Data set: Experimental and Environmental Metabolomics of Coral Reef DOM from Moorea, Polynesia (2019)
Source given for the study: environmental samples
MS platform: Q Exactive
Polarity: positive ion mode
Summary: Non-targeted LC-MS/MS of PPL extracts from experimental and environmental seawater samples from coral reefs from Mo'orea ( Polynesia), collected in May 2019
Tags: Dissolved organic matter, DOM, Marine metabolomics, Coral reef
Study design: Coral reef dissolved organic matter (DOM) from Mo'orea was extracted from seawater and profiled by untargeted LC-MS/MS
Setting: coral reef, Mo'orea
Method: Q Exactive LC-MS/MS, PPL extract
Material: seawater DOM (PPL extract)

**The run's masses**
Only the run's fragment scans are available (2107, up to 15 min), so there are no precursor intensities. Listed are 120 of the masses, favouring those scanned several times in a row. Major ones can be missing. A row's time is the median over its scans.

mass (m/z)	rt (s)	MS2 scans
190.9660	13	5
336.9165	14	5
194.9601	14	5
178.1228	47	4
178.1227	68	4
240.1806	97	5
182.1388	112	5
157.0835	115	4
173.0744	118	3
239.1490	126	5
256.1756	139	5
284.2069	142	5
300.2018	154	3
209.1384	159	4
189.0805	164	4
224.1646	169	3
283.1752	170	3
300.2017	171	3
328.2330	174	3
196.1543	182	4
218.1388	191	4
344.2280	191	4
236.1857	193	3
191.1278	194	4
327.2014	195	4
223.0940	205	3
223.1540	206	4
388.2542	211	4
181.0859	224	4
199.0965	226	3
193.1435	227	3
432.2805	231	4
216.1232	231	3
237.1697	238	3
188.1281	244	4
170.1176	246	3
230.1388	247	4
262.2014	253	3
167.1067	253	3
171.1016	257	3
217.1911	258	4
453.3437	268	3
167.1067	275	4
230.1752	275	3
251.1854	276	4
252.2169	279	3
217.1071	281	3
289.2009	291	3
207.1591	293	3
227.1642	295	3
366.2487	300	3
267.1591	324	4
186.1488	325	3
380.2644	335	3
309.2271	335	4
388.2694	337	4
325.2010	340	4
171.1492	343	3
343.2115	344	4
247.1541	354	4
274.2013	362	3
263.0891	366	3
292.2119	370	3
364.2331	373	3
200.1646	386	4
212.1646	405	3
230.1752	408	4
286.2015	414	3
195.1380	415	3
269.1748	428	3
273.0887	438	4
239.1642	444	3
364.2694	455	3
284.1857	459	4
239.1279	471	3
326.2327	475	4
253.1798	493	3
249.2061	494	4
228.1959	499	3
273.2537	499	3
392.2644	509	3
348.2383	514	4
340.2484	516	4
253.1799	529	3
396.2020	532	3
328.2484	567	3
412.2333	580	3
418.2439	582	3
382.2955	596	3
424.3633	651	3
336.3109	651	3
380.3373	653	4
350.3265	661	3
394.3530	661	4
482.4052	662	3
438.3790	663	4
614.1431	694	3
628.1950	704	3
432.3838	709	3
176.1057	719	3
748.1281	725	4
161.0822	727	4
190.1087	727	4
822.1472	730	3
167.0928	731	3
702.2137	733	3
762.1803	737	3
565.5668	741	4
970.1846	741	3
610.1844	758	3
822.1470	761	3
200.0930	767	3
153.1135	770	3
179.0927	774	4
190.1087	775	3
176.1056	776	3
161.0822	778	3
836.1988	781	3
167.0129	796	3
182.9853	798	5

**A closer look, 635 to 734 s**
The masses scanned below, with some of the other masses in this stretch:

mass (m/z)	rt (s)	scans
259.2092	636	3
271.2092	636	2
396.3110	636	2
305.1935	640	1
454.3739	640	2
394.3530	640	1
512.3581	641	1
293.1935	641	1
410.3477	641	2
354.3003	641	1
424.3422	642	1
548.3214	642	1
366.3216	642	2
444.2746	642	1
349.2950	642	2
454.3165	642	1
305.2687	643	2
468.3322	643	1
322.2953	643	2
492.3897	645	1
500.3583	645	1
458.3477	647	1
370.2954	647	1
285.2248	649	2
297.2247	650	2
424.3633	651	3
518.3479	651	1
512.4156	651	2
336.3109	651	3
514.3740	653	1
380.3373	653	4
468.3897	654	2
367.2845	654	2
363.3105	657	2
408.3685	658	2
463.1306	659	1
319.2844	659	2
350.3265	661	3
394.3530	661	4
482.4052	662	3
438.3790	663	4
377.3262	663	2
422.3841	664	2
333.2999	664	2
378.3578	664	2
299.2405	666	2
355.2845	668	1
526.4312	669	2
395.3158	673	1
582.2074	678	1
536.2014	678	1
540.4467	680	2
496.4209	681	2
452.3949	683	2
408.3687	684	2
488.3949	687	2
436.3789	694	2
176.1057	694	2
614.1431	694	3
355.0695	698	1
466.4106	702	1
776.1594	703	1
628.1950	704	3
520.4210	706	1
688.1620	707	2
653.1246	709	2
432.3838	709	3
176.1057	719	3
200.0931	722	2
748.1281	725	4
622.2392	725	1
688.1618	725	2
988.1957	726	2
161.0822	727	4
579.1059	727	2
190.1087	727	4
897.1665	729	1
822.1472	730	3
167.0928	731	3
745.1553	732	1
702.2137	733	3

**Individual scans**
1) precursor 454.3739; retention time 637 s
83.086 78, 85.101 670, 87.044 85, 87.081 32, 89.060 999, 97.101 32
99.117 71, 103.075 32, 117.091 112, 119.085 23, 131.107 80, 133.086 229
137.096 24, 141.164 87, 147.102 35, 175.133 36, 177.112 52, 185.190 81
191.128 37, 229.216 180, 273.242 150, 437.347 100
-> Tentatively CCCCCCCCCCCOCCOCCOCCOCCOCCOCCO or a related isomer (C23H48O7, [M+NH4]+). Likely class: Organooxygen compounds.
Peak assignments:
83.086 C6H11+
85.101 C6H13+
87.044 C4H7O2+
89.060 C4H9O2+
99.117 C7H15+
117.091 C6H13O2+
131.107 C7H15O2+
133.086 C6H13O3+
141.164 C10H21+
177.112 C8H17O4+
185.190 C12H25O+
229.216 C14H29O2+
437.347 C23H49O7+ loss of NH3

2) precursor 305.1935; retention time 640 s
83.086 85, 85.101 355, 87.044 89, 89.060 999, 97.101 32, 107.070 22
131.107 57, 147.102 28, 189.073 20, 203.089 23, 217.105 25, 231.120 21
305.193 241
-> Tentative composition C19H29OS+. A better scan would help confirm this. Much of the strong signal is not assigned to this ion.

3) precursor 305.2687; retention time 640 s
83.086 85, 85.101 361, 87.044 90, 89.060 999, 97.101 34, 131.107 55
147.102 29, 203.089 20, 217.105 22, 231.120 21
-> C17H37O4+; most likely C17H36O4 as [M+H]+. No structure assigned. Likely class: Organooxygen compounds.
Peak assignments:
83.086 C6H11+
85.101 C6H13+
87.044 C4H7O2+
131.107 C7H15O2+
Chance of each structure for C17H36O4 [M+H]+:
CCCCCCCCCCOCCOCCOCC(C)O (in silico), p=0.17
CCCCCCCCCCOCCOCCOCCCO (in silico), p=0.03
other, p=0.80

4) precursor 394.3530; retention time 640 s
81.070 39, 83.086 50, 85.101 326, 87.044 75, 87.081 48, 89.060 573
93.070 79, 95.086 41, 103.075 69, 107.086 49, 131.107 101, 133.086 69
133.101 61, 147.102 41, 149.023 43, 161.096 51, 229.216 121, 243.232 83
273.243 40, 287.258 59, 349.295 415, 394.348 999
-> Mass differences fit C2H7N to 349.295. Small ions: 147.102 C7H15O3+, 133.101 C10H13+, 133.086 C6H13O3+, 131.107 C7H15O2+, 107.086 C8H11+, 103.075 C5H11O2+, 95.086 C7H11+, 93.070 C7H9+, 89.060 C4H9O2+, 87.081 C5H11O+, 87.044 C4H7O2+, 85.101 C6H13+, 83.086 C6H11+, 81.070 C6H9+. Possible markers: 89.060 (polyethylene glycol unit). No formula scored well. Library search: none.

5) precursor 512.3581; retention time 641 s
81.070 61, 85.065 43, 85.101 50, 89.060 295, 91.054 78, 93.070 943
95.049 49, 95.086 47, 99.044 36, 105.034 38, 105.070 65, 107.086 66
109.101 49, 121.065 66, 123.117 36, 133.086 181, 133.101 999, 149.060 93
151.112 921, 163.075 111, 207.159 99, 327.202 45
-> Tentative composition C28H50NO7+.
Peak assignments:
81.070 C6H9+
85.065 C5H9O+
85.101 C6H13+
91.054 C7H7+
93.070 C7H9+
95.049 C6H7O+
95.086 C7H11+
105.070 C8H9+
107.086 C8H11+
109.101 C8H13+
121.065 C8H9O+
133.101 C10H13+
149.060 C9H9O2+
151.112 C10H15O+
163.075 C10H11O2+
207.159 C10H23O4+

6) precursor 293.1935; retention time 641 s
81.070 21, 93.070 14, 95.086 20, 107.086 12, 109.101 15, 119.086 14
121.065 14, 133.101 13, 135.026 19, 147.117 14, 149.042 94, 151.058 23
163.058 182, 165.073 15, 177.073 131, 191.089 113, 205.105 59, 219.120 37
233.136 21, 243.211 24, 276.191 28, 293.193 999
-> Composition C18H29OS+; not identified further.
Peak assignments:
81.070 C6H9+
93.070 C7H9+
95.086 C7H11+
107.086 C8H11+
109.101 C8H13+
119.086 C9H11+
121.065 C8H9O+
133.101 C10H13+
135.026 C8H7S+
147.117 C11H15+
149.042 C9H9S+
151.058 C9H11S+
163.058 C10H11S+
165.073 C10H13S+
177.073 C11H13S+
191.089 C12H15S+
205.105 C13H17S+ loss of C5H12O
219.120 C14H19S+ loss of C4H10O
233.136 C15H21S+ loss of C3H8O
243.211 C18H27+ loss of H2OS
276.191 C18H28S+•
293.193 C18H29OS+ precursor

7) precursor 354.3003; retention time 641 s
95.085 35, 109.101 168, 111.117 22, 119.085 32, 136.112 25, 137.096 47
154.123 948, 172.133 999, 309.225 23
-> Tentatively 2-[1-[(dodecanoylamino)methyl]cyclohexyl]acetic acid, CCCCCCCCCCCC(=O)NCC1(CC(=O)O)CCCCC1 or a related isomer (C21H39NO3, [M+H]+).
Peak assignments:
109.101 C8H13+
137.096 C9H13O+
154.123 C9H16NO+
172.133 C9H18NO2+

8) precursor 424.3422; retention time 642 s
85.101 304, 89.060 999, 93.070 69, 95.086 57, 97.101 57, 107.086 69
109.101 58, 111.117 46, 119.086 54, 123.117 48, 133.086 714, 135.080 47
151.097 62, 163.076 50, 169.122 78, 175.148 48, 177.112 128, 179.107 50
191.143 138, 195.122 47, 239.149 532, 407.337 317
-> Tentative composition C25H46NO4+.
Peak assignments:
85.101 C6H13+
93.070 C7H9+
95.086 C7H11+
97.101 C7H13+
107.086 C8H11+
109.101 C8H13+
111.117 C8H15+
119.086 C9H11+
123.117 C9H15+
135.080 C9H11O+
151.097 C6H15O4+
163.076 C10H11O2+
169.122 C10H17O2+
175.148 C13H19+
179.107 C11H15O2+
191.143 C13H19O+

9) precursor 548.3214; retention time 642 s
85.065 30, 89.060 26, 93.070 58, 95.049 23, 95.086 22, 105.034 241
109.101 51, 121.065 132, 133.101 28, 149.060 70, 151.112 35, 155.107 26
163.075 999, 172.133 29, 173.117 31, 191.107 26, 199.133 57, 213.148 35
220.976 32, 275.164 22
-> Tentative composition C30H46NO8+.
Peak assignments:
93.070 C7H9+
105.034 C7H5O+
109.101 C8H13+
121.065 C8H9O+
149.060 C9H9O2+
163.075 C10H11O2+
199.133 C11H19O3+

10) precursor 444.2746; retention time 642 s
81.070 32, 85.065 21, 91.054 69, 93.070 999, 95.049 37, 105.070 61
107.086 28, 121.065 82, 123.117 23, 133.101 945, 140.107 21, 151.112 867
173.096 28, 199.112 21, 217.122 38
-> Composition C26H38NO5+; not identified further.
Peak assignments:
91.054 C7H7+
93.070 C7H9+
105.070 C8H9+
121.065 C8H9O+
133.101 C10H13+
151.112 C10H15O+

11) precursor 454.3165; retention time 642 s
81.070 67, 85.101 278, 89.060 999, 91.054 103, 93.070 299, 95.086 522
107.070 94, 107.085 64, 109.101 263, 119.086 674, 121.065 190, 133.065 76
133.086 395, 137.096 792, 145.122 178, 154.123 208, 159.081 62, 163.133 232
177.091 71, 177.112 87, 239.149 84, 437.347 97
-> Tentative composition C25H44NO6+.
Peak assignments:
81.070 C6H9+
85.101 C6H13+
91.054 C7H7+
93.070 C7H9+
95.086 C7H11+
107.070 C4H11O3+
107.085 C8H11+
109.101 C8H13+
119.086 C9H11+
121.065 C8H9O+
133.065 C9H9O+
137.096 C9H13O+
145.122 C8H17O2+
154.123 C9H16NO+
159.081 C11H11O+
163.133 C8H19O3+
177.091 C11H13O2+
239.149 C10H23O6+

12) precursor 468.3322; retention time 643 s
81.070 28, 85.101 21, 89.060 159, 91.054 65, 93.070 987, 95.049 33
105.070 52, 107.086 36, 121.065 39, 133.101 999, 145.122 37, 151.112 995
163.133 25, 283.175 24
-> Tentative composition C26H46NO6+.
Peak assignments:
91.054 C7H7+
93.070 C7H9+
105.070 C8H9+
133.101 C10H13+
151.112 C10H15O+

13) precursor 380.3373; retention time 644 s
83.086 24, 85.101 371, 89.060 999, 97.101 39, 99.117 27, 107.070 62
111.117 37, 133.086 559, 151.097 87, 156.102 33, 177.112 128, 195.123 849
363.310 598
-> [M+NH4]+ of C20H42O5; probably 3,6,9,12-Tetraoxatetracosan-1-ol, CCCCCCCCCCCCOCCOCCOCCOCCO or a near isomer. Likely class: Organooxygen compounds.
Peak assignments:
85.101 C6H13+
107.070 C4H11O3+
151.097 C6H15O4+
195.123 C8H19O5+
363.310 C20H43O5+ loss of NH3

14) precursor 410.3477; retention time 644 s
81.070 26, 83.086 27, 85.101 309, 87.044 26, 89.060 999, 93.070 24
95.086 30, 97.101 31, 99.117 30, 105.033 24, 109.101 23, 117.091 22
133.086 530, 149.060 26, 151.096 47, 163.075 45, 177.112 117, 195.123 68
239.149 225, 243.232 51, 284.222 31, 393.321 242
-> C21H48NO6+; most likely C21H44O6 as [M+NH4]+. No structure assigned. Likely class: Organooxygen compounds.
Peak assignments:
85.101 C6H13+
151.096 C6H15O4+
195.123 C8H19O5+
239.149 C10H23O6+
393.321 C21H45O6+ loss of NH3

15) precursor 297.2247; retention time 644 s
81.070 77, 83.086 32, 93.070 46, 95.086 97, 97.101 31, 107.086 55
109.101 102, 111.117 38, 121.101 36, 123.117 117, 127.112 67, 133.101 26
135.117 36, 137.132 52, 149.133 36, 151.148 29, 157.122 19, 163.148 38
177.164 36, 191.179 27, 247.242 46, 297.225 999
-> Small ions: 163.148 C12H19+, 151.148 C11H19+, 149.133 C11H17+, 137.132 C10H17+, 135.117 C10H15+, 127.112 C8H15O+, 123.117 C9H15+, 111.117 C8H15+, 109.101 C8H13+, 107.086 C8H11+, 97.101 C7H13+, 95.086 C7H11+, 93.070 C7H9+, 83.086 C6H11+, 81.070 C6H9+. Candidate ion formulas, none certain: C18H33OS+, score 0.43. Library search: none.

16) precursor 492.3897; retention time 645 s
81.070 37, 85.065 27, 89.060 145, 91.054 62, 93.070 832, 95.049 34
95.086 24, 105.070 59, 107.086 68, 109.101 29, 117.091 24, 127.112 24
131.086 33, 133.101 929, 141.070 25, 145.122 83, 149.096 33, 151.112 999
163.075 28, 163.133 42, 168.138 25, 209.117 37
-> C26H54NO7+; most likely C26H50O7 as [M+NH4]+. No structure assigned.
Peak assignments:
91.054 C7H7+
93.070 C7H9+
105.070 C8H9+
107.086 C8H11+
133.101 C10H13+
145.122 C8H17O2+
151.112 C10H15O+
163.133 C8H19O3+

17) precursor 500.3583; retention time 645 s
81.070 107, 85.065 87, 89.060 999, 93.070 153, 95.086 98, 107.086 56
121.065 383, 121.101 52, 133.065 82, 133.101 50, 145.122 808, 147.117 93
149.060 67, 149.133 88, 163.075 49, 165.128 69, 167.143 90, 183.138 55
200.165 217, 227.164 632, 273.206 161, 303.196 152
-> Composition C27H50NO7+; not identified further.
Peak assignments:
81.070 C6H9+
85.065 C5H9O+
93.070 C7H9+
95.086 C7H11+
107.086 C8H11+
121.065 C8H9O+
133.065 C9H9O+
133.101 C10H13+
145.122 C8H17O2+
147.117 C11H15+
149.060 C9H9O2+
149.133 C11H17+
163.075 C10H11O2+
165.128 C11H17O+
167.143 C11H19O+
183.138 C11H19O2+
200.165 C11H22NO2+
227.164 C13H23O3+
273.206 C15H29O4+

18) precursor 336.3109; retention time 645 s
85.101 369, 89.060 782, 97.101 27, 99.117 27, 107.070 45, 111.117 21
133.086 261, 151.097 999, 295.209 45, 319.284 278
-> [M+NH4]+ of C18H38O4; probably Triethylene Glycol Monododecyl Ether, CCCCCCCCCCCCOCCOCCOCCO or a near isomer. Likely class: Organooxygen compounds.
Peak assignments:
85.101 C6H13+
107.070 C4H11O3+
151.097 C6H15O4+
319.284 C18H39O4+ loss of NH3

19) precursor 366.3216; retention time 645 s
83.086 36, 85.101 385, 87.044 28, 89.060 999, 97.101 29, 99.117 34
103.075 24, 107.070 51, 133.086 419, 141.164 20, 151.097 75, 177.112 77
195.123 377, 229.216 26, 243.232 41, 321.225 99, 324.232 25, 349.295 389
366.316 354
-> C19H44NO5+; most likely C19H40O5 as [M+NH4]+. No structure assigned. Likely class: Organooxygen compounds.
Peak assignments:
85.101 C6H13+
107.070 C4H11O3+
151.097 C6H15O4+
195.123 C8H19O5+
349.295 C19H41O5+ loss of NH3

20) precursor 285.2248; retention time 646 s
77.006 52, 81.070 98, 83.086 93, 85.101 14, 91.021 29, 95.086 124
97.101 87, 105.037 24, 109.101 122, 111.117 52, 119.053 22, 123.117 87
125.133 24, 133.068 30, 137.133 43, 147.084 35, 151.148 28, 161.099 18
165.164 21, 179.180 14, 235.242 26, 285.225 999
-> C17H33OS+; most likely C17H32OS as [M+H]+. No structure assigned.
Peak assignments:
77.006 C2H5OS+
81.070 C6H9+
83.086 C6H11+
85.101 C6H13+
91.021 C3H7OS+
95.086 C7H11+
97.101 C7H13+
105.037 C4H9OS+
109.101 C8H13+
111.117 C8H15+
119.053 C5H11OS+
123.117 C9H15+
125.133 C9H17+
133.068 C6H13OS+
137.133 C10H17+
147.084 C7H15OS+
151.148 C11H19+
161.099 C8H17OS+
165.164 C12H21+
179.180 C13H23+
235.242 C17H31+ loss of H2OS
285.225 C17H33OS+ precursor

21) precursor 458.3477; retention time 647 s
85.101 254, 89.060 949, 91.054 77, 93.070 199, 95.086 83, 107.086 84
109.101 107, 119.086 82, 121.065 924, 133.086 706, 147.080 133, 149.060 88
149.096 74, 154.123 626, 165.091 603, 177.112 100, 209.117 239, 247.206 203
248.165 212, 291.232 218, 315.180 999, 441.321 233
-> Composition C25H48NO6+; not identified further. Likely class: Benzene and substituted derivatives.
Peak assignments:
85.101 C6H13+
91.054 C7H7+
93.070 C7H9+
95.086 C7H11+
107.086 C8H11+
109.101 C8H13+
119.086 C9H11+
121.065 C8H9O+
147.080 C10H11O+
149.060 C9H9O2+
149.096 C10H13O+
154.123 C9H16NO+
165.091 C10H13O2+
209.117 C12H17O3+
247.206 C17H27O+
248.165 C15H22NO2+
315.180 C16H27O6+
441.321 C25H45O6+ loss of NH3

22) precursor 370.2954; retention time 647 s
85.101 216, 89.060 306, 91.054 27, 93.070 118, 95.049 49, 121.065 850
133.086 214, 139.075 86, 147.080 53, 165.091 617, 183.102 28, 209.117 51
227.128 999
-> C21H40NO4+; most likely C21H36O4 as [M+NH4]+. No structure assigned. Likely class: Phenol ethers.
Peak assignments:
85.101 C6H13+
93.070 C7H9+
95.049 C6H7O+
121.065 C8H9O+
139.075 C8H11O2+
147.080 C10H11O+
165.091 C10H13O2+
227.128 C12H19O4+
Chance of each structure for C21H36O4 [M+NH4]+:
CCCCCCC(C)(C)c1ccc(OCCOCCOCCO)cc1, p=0.29
other, p=0.71

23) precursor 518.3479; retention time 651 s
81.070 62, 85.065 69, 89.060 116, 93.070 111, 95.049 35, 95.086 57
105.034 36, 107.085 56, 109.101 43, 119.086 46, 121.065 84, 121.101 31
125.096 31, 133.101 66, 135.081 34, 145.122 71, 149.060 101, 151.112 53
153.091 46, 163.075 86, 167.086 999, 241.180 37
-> Tentative composition C30H48NO6+.
Peak assignments:
81.070 C6H9+
85.065 C5H9O+
93.070 C7H9+
95.086 C7H11+
107.085 C8H11+
109.101 C8H13+
119.086 C9H11+
121.065 C8H9O+
133.101 C10H13+
145.122 C8H17O2+
149.060 C9H9O2+
151.112 C10H15O+
153.091 C9H13O2+
163.075 C10H11O2+
167.086 C13H11+

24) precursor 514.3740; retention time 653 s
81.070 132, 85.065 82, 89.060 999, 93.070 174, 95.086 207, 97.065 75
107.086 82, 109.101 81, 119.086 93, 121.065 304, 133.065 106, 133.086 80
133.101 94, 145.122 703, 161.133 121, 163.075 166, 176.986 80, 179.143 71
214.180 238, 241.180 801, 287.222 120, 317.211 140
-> Composition C28H52NO7+; not identified further.
Peak assignments:
81.070 C6H9+
85.065 C5H9O+
93.070 C7H9+
95.086 C7H11+
97.065 C6H9O+
107.086 C8H11+
109.101 C8H13+
119.086 C9H11+
121.065 C8H9O+
133.065 C9H9O+
133.101 C10H13+
145.122 C8H17O2+
161.133 C12H17+
163.075 C10H11O2+
179.143 C12H19O+
214.180 C12H24NO2+
241.180 C14H25O3+
287.222 C16H31O4+

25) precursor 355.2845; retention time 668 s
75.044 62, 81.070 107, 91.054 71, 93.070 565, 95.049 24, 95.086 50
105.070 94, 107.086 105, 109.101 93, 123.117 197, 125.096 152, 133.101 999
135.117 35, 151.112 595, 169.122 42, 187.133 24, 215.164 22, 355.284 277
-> C21H39O4+; most likely C21H38O4 as [M+H]+. No structure assigned.
Peak assignments:
75.044 C3H7O2+
81.070 C6H9+
91.054 C7H7+
93.070 C7H9+
95.086 C7H11+
105.070 C8H9+
107.086 C8H11+
109.101 C8H13+
123.117 C9H15+
125.096 C8H13O+
133.101 C10H13+
151.112 C10H15O+
169.122 C10H17O2+
355.284 C21H39O4+ precursor

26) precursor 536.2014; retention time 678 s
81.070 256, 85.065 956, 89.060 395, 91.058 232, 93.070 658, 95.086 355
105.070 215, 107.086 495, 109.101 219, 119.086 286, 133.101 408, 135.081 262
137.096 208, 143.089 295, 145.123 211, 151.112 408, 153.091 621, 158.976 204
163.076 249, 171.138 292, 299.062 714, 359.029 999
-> Small ions: 171.138 C10H19O2+, 153.091 C9H13O2+, 151.112 C10H15O+, 137.096 C9H13O+, 135.081 C9H11O+, 133.101 C10H13+, 119.086 C9H11+, 109.101 C8H13+, 107.086 C8H11+, 105.070 C8H9+, 95.086 C7H11+, 93.070 C7H9+, 89.060 C4H9O2+, 85.065 C5H9O+, 81.070 C6H9+. Possible markers: 89.060 (polyethylene glycol unit). No formula scored well. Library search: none.

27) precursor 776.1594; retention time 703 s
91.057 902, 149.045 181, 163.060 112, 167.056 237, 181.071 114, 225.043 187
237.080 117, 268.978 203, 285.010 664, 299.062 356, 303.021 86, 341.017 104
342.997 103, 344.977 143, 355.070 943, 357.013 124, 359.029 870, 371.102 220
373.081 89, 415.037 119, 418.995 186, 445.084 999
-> Small ions: 163.060 C6H11O5+, 149.045 C5H9O5+. No formula scored well. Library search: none.

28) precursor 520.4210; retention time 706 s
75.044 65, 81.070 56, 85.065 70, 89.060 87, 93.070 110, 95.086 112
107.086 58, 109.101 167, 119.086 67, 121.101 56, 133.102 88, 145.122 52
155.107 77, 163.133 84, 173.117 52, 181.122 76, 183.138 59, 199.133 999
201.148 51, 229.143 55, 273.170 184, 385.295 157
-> C28H58NO7+; most likely C28H54O7 as [M+NH4]+. No structure assigned.
Peak assignments:
75.044 C3H7O2+
81.070 C6H9+
85.065 C5H9O+
93.070 C7H9+
95.086 C7H11+
107.086 C8H11+
109.101 C8H13+
119.086 C9H11+
133.102 C10H13+
145.122 C8H17O2+
155.107 C9H15O2+
163.133 C8H19O3+
173.117 C9H17O3+
181.122 C11H17O2+
183.138 C11H19O2+
199.133 C11H19O3+
201.148 C11H21O3+
229.143 C12H21O4+
273.170 C14H25O5+

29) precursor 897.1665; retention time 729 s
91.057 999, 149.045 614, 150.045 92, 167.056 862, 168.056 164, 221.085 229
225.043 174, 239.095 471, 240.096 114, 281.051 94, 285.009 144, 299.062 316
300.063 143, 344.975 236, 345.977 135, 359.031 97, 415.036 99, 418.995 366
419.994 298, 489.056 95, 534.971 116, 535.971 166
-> Small ions: 168.056 C10H6N3+, 149.045 C5H9O5+. No formula scored well. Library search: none.

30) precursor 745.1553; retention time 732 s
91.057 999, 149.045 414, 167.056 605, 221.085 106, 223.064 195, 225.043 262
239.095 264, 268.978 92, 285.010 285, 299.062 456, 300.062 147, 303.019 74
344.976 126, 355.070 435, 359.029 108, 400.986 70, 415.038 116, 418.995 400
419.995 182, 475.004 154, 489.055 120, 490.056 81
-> Likely siloxane background ion.

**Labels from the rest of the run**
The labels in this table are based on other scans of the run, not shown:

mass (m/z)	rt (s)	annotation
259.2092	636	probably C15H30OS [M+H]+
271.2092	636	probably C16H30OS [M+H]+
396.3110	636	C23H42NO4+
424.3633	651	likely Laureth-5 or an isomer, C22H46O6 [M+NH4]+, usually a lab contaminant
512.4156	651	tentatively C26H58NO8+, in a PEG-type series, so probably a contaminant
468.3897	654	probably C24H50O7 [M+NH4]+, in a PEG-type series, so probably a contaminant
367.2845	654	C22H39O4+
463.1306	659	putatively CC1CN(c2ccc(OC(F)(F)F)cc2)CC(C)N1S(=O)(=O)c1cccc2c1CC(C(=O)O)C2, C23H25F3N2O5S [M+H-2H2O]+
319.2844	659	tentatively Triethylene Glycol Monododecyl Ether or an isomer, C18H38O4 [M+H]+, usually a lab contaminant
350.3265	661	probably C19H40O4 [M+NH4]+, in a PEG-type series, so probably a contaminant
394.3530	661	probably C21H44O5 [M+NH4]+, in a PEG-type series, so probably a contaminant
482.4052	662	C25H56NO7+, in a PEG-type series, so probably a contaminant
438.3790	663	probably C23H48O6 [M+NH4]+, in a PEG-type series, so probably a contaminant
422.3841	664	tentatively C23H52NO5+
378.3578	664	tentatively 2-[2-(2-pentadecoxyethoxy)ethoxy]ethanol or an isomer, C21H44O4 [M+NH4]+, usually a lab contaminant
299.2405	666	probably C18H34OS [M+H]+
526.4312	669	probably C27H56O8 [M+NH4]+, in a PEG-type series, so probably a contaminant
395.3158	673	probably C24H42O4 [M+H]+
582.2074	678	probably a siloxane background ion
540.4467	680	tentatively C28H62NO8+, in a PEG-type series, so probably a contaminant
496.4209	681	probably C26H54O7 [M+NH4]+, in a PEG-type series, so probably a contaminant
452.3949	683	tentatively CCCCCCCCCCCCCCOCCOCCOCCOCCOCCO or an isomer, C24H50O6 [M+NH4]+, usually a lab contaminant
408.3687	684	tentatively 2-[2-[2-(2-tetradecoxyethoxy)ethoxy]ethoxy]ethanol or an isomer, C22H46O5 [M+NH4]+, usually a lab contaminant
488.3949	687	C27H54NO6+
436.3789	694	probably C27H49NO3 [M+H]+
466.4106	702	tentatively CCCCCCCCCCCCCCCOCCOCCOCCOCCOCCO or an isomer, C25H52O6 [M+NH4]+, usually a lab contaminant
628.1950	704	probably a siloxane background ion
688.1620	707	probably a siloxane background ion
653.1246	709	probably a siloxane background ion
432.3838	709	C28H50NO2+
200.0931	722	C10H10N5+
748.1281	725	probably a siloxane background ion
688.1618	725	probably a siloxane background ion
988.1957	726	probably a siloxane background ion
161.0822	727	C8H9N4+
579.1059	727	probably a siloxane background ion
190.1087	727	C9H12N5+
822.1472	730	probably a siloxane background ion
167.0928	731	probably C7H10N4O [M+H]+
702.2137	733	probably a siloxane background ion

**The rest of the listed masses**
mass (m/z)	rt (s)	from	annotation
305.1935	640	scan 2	tentatively C19H29OS+ (the spectrum may be mixed)
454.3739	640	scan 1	tentatively CCCCCCCCCCCOCCOCCOCCOCCOCCOCCO or an isomer, C23H48O7 [M+NH4]+, usually a lab contaminant
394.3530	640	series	probably an ethoxylated polymer, in a series with steps of C2H4O
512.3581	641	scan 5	tentatively C28H50NO7+
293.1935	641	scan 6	C18H29OS+
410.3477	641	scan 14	probably C21H44O6 [M+NH4]+, in a PEG-type series, so probably a contaminant
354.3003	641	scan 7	tentatively 2-[1-[(dodecanoylamino)methyl]cyclohexyl]acetic acid or an isomer, C21H39NO3 [M+H]+
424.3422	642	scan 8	tentatively C25H46NO4+
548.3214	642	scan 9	tentatively C30H46NO8+
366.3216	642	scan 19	probably C19H40O5 [M+NH4]+, in a PEG-type series, so probably a contaminant
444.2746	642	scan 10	C26H38NO5+
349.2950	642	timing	probably [M+H]+ of the molecule that gives 366.3216 (C19H40O5), in a PEG-type series, so probably a contaminant
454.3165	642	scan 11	tentatively C25H44NO6+
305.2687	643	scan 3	probably C17H36O4 [M+H]+
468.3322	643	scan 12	tentatively C26H46NO6+
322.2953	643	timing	probably [M+NH4]+ of the molecule that gives 305.2687 (C17H36O4)
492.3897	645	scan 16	probably C26H50O7 [M+NH4]+
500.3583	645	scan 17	C27H50NO7+
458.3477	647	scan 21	C25H48NO6+
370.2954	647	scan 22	probably C21H36O4 [M+NH4]+
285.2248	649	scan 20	probably C17H32OS [M+H]+
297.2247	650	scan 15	no label
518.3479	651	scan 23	tentatively C30H48NO6+
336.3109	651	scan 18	likely Triethylene Glycol Monododecyl Ether or an isomer, C18H38O4 [M+NH4]+, usually a lab contaminant
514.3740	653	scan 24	C28H52NO7+
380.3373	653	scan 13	likely 3,6,9,12-Tetraoxatetracosan-1-ol or an isomer, C20H42O5 [M+NH4]+, usually a lab contaminant
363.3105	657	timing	probably [M+H]+ of the molecule that gives 380.3373 (likely 3,6,9,12-Tetraoxatetracosan-1-ol or an isomer), usually a lab contaminant
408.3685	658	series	probably an ethoxylated polymer, in a series with steps of C2H4O
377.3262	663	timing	probably [M+H]+ of the molecule that gives 394.3530 (C21H44O5), in a PEG-type series, so probably a contaminant
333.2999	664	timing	probably [M+H]+ of the molecule that gives 350.3265 (C19H40O4), in a PEG-type series, so probably a contaminant
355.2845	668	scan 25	probably C21H38O4 [M+H]+
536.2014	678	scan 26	no label
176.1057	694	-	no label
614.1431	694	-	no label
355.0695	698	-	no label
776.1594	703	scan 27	no label
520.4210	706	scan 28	probably C28H54O7 [M+NH4]+
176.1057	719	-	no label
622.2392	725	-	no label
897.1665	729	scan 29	no label
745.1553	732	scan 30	probably a siloxane background ion

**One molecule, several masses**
- At 642 s, 2 masses probably come from one molecule, C19H40O5, in a PEG-type series, so probably a contaminant: 366.3216 [M+NH4]+ and 349.2950 [M+H]+.
- At 643 s, 2 masses probably come from one molecule, C17H36O4: 305.2687 [M+H]+ and 322.2953 [M+NH4]+.
- At 653 s, 2 masses probably come from one molecule, likely 3,6,9,12-Tetraoxatetracosan-1-ol or an isomer (C20H42O5), usually a lab contaminant: 380.3373 [M+NH4]+ and 363.3105 [M+H]+.
- At 661 s, 2 masses probably come from one molecule, C19H40O4, in a PEG-type series, so probably a contaminant: 350.3265 [M+NH4]+ and 333.2999 [M+H]+.
- At 661 s, 2 masses probably come from one molecule, C21H44O5, in a PEG-type series, so probably a contaminant: 394.3530 [M+NH4]+ and 377.3262 [M+H]+.